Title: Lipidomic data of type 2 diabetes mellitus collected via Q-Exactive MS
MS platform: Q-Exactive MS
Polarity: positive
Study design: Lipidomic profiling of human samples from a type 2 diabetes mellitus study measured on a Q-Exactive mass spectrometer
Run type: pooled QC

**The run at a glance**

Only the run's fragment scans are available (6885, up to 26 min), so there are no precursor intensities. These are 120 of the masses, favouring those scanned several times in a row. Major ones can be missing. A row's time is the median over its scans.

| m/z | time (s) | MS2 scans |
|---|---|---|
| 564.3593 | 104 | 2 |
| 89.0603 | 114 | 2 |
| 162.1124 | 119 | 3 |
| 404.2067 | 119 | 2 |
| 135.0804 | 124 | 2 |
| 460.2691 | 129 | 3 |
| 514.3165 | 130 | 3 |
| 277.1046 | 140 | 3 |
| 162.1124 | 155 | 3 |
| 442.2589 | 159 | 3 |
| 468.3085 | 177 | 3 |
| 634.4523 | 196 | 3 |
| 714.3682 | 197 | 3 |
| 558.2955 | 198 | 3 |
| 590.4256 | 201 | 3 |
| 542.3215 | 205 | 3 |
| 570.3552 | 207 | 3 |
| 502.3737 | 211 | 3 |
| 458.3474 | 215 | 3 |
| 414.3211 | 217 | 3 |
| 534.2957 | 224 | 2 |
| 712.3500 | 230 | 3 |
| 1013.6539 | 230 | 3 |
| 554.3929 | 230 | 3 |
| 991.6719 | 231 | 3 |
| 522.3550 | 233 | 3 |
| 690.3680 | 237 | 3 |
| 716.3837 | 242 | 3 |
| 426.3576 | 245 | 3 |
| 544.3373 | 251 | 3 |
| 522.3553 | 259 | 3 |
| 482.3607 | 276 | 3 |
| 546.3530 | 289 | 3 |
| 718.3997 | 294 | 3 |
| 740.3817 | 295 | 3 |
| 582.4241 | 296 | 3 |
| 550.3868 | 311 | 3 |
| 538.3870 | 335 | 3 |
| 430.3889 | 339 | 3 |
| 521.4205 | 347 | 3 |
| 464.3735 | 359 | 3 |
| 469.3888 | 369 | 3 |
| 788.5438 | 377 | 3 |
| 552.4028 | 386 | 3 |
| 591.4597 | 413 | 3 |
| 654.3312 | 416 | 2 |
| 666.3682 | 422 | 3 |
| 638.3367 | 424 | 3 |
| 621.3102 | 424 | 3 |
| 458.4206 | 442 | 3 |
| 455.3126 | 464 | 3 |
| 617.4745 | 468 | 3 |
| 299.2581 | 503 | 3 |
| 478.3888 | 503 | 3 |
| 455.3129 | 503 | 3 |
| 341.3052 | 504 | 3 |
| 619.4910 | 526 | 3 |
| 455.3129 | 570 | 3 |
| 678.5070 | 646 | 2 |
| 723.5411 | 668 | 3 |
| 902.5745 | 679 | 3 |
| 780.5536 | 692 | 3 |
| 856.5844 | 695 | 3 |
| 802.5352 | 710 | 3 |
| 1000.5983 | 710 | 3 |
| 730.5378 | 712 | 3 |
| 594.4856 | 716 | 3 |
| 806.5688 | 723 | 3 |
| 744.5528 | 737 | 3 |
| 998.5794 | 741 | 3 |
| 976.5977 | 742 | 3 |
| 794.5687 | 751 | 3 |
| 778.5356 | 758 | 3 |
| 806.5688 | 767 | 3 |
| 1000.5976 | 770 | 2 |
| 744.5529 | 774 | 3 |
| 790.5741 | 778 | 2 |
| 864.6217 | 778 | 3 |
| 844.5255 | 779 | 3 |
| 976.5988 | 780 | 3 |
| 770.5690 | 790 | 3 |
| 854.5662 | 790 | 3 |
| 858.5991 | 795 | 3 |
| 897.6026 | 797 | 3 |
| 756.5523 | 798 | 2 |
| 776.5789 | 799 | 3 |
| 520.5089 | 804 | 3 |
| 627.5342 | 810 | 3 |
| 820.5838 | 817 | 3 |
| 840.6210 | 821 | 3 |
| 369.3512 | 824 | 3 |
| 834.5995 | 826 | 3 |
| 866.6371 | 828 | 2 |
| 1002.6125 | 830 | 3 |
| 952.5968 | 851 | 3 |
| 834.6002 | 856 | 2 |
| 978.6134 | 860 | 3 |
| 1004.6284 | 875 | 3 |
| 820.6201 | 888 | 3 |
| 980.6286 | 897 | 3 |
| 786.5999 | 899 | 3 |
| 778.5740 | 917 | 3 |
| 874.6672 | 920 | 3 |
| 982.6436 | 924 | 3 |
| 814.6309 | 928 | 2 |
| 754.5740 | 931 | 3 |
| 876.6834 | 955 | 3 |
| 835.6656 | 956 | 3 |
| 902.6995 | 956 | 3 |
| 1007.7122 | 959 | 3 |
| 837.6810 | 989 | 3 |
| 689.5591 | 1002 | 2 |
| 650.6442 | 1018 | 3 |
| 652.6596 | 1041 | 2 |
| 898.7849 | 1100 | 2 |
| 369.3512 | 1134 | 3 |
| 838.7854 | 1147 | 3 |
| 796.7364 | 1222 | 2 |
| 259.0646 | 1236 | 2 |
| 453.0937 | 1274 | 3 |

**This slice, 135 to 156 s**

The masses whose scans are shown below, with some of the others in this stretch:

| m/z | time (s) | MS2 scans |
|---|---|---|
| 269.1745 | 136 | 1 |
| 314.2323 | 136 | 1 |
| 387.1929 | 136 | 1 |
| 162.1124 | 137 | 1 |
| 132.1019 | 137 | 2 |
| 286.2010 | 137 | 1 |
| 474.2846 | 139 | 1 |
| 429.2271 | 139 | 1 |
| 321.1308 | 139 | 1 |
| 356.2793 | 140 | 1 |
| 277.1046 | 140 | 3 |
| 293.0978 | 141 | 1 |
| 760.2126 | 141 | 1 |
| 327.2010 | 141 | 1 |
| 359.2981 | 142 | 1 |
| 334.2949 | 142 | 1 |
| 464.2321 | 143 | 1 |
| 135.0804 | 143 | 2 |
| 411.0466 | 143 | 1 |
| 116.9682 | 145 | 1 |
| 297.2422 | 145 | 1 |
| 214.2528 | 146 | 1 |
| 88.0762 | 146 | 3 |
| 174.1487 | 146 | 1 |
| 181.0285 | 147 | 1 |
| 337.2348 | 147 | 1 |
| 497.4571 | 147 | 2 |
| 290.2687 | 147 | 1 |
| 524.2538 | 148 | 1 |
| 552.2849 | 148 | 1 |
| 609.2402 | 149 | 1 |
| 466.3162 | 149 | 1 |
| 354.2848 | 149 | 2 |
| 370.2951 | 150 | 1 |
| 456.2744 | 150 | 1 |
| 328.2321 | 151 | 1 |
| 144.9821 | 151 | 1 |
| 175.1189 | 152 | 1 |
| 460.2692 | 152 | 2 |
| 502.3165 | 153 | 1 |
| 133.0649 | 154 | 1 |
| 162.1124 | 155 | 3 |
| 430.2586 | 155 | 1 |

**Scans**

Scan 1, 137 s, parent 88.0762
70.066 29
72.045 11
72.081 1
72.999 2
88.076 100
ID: Ion C4H10NO+, likely [M+H]+ of C4H9NO; structure open. Estimated probability 0.83.
Peak assignments: 70.066 C4H8N+ loss of H2O; 72.045 C3H6NO+ loss of CH4; 88.076 precursor

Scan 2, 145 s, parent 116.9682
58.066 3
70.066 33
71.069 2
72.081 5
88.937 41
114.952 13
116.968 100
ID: Likely inorganic or metal-containing ion. A better scan would help confirm this. Estimated probability 0.78.

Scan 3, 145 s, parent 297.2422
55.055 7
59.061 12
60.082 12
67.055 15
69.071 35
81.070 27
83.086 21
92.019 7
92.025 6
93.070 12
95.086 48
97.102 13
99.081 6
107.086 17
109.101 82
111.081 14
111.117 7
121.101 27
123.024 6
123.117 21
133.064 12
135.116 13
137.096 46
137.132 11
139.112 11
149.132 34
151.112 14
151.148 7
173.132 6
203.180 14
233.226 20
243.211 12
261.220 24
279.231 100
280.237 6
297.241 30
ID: Ion formula C18H33O3+; adduct and structure open. Estimated probability 1.00.
Peak assignments: 55.055 C4H7+; 67.055 C5H7+; 69.071 C5H9+; 81.070 C6H9+; 83.086 C6H11+; 93.070 C7H9+; 95.086 C7H11+; 97.102 C7H13+; 99.081 C6H11O+; 107.086 C8H11+; 109.101 C8H13+; 111.081 C7H11O+; 111.117 C8H15+; 121.101 C9H13+; 123.117 C9H15+; 133.064 C9H9O+; 137.096 C9H13O+; 137.132 C10H17+; 139.112 C9H15O+; 149.132 C11H17+; 151.112 C10H15O+; 151.148 C11H19+; 203.180 C15H23+; 243.211 C18H27+ loss of 3 H2O; 297.241 precursor

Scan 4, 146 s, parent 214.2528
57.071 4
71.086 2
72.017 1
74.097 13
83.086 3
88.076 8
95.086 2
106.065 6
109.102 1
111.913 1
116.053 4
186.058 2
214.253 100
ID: Ion C14H32N+, likely [M+H]+ of C14H31N; structure open. Estimated probability 0.83.
Ranked candidates for C14H31N [M+H]+: N-butyldecan-2-amine, CCCCCCCCC(C)NCCCC 12%; other 88%
Peak assignments: 57.071 C4H9+; 71.086 C5H11+; 74.097 C4H12N+; 83.086 C6H11+; 214.253 precursor

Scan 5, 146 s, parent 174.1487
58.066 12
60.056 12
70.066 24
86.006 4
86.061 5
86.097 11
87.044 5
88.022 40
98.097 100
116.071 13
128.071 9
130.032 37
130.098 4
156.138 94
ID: Ion formula C9H20NO2+; adduct and structure open. Estimated probability 1.00.
Peak assignments: 58.066 C3H8N+; 70.066 C4H8N+; 86.061 C4H8NO+ loss of C5H12O; 86.097 C5H12N+ loss of C4H8O2; 87.044 C4H7O2+ loss of C5H13N; 98.097 C6H12N+ loss of C3H8O2; 116.071 C5H10NO2+ loss of C4H10; 156.138 C9H18NO+ loss of H2O

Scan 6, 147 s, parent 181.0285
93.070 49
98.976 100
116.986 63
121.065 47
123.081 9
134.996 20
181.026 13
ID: Likely inorganic or metal-containing ion. Estimated probability 0.80.

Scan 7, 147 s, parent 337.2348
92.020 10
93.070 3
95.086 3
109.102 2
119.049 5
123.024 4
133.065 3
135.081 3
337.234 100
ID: Ion C18H34NaO4+, likely [M+Na]+ of C18H34O4; structure open. Another ion of the same compound would help confirm this. Estimated probability 0.71.
Peak assignments: 93.070 C7H9+; 95.086 C7H11+; 109.102 C8H13+; 119.049 C8H7O+; 133.065 C9H9O+; 135.081 C9H11O+; 337.234 precursor

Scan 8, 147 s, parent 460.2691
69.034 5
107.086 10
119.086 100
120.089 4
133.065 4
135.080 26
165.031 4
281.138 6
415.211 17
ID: Ion C26H38NO6+, likely [M+NH4]+ of C26H34O6; structure open. A better scan would help confirm this. Estimated probability 0.76.
Peak assignments: 69.034 C4H5O+; 107.086 C8H11+; 119.086 C9H11+; 133.065 C9H9O+; 135.080 C9H11O+

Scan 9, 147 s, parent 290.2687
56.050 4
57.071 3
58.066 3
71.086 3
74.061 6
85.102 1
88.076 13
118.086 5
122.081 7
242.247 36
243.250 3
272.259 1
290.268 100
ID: Ion C16H36NO3+, likely [M+H]+ of C16H35NO3; structure open.

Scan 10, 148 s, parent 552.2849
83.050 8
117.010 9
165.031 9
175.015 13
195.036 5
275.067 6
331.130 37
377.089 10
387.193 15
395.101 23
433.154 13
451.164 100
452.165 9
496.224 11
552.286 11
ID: Precursor loses C4H8 to 496.224. Small ions: 83.050 C5H7O+. No confident formula. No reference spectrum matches.

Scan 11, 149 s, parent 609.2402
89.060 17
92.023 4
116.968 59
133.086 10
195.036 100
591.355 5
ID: Small ions: 133.086 C6H13O3+, 89.060 C4H9O2+. Commonly read as 89.060 (polyethylene glycol unit), though other structures fit. No confident formula. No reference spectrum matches.

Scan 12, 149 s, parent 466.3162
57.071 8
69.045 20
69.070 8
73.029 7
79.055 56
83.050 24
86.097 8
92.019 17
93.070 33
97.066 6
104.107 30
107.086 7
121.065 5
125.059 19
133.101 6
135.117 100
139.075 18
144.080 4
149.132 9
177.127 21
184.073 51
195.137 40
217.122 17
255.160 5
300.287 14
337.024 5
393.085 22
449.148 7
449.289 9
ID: Small ions: 135.117 C10H15+, 133.101 C10H13+, 107.086 C8H11+, 104.107 C5H14NO+, 97.066 C6H9O+, 93.070 C7H9+, 86.097 C5H12N+, 83.050 C5H7O+, 79.055 C6H7+, 73.029 C3H5O2+, 69.070 C5H9+, 69.045 C3H5N2+. Commonly read as 104.107 (choline), though other structures fit. No confident formula. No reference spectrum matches.

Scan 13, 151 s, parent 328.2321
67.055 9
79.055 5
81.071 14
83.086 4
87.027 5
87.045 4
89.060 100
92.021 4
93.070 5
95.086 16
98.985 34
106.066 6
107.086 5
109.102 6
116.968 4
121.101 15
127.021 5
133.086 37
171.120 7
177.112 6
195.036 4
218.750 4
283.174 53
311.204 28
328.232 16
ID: Tentative composition C14H34NO7+. A better scan would help confirm this. Estimated probability 0.70.
Ranked candidates for C14H30O7 [M+NH4]+: CCOCCOCCOCCOCCOCCOCCO 38%; other 62%
Peak assignments: 67.055 C5H7+; 79.055 C6H7+; 81.071 C6H9+; 83.086 C6H11+; 87.045 C4H7O2+; 89.060 C4H9O2+; 93.070 C7H9+; 95.086 C7H11+; 107.086 C8H11+; 109.102 C8H13+; 121.101 C9H13+; 133.086 C6H13O3+; 177.112 C8H17O4+; 328.232 precursor

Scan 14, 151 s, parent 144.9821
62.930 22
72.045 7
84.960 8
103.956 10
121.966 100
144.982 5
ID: Likely inorganic or metal-containing ion. Estimated probability 0.80.

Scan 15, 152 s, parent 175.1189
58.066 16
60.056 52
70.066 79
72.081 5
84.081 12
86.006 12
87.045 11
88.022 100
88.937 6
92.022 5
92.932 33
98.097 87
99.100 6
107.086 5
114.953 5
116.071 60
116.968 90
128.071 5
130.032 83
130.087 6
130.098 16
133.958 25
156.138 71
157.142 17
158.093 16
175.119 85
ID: Ion formula C6H15N4O2+; adduct and structure open.

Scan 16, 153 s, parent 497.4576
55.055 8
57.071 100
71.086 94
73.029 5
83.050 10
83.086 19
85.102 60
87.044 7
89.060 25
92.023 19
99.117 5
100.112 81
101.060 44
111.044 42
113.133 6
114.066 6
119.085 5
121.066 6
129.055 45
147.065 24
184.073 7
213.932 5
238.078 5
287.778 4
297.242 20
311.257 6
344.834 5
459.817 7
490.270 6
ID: Ion formula C31H61O4+; adduct and structure open. Estimated probability 0.99. Class: Fatty Acyls.
Peak assignments: 55.055 C4H7+; 57.071 C4H9+; 71.086 C5H11+; 73.029 C3H5O2+; 83.050 C5H7O+; 83.086 C6H11+; 85.102 C6H13+; 87.044 C4H7O2+; 99.117 C7H15+; 101.060 C5H9O2+; 111.044 C6H7O2+; 113.133 C8H17+; 119.085 C9H11+; 121.066 C8H9O+; 129.055 C6H9O3+; 147.065 C6H11O4+

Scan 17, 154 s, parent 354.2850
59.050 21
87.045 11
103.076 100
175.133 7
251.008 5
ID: Ion C17H40NO6+, likely [M+NH4]+ of C17H36O6; structure open. Estimated probability 0.94.
Ranked candidates for C17H36O6 [M+NH4]+: CCCCOCCOCCOCOCCOCCOCCCC 42%; other 58%
Peak assignments: 59.050 C3H7O+; 87.045 C4H7O2+; 103.076 C5H11O2+; 175.133 C9H19O3+

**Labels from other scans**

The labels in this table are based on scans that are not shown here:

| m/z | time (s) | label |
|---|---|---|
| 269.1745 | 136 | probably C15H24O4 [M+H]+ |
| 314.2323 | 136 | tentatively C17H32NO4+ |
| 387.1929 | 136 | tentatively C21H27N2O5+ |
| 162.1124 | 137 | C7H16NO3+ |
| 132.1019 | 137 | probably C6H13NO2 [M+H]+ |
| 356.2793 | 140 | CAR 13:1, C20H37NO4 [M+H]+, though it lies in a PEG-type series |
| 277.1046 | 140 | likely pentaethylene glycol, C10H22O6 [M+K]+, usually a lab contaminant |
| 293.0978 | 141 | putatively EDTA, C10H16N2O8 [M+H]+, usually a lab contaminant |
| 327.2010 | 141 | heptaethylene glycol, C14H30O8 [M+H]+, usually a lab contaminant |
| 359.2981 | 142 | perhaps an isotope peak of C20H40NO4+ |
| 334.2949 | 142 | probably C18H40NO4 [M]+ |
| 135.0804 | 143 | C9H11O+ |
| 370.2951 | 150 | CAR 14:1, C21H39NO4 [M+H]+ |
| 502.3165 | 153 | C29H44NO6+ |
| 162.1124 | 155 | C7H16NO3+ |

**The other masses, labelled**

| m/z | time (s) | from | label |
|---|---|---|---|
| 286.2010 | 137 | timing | probably [M+NH4]+ of the molecule that gives 269.1745 (C15H24O4) |
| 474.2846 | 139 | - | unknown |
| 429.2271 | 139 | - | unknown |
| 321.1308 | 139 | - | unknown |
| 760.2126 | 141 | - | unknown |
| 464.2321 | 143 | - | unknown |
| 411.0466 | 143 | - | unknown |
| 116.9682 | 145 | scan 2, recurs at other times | probably an inorganic or metal-containing ion (perhaps background, or a peak's tail) |
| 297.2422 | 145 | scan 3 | C18H33O3+ |
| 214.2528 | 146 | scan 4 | probably C14H31N [M+H]+ |
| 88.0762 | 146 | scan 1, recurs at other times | probably C4H9NO [M+H]+ (perhaps background, or a peak's tail) |
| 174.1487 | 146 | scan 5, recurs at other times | C9H20NO2+ (perhaps background, or a peak's tail) |
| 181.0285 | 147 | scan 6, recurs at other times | probably an inorganic or metal-containing ion (perhaps background, or a peak's tail) |
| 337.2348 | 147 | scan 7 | probably C18H34O4 [M+Na]+ |
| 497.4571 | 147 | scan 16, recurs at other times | C31H61O4+ (perhaps background, or a peak's tail) |
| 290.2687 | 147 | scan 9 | probably C16H35NO3 [M+H]+ |
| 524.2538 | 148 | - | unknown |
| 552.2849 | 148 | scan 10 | unknown |
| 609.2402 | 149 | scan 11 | unknown |
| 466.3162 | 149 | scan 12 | unknown |
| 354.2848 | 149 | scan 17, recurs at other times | probably C17H36O6 [M+NH4]+ (perhaps background, or a peak's tail) |
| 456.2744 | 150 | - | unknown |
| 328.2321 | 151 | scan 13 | tentatively C14H34NO7+ |
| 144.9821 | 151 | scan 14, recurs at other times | probably an inorganic or metal-containing ion (perhaps background, or a peak's tail) |
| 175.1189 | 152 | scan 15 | probably C6H15N4O2+ |
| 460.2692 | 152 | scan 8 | probably C26H34O6 [M+NH4]+ |
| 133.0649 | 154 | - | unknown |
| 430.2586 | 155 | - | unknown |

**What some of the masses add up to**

- At 136 s, 2 masses probably come from one molecule, C15H24O4: 269.1745 [M+H]+ and 286.2010 [M+NH4]+.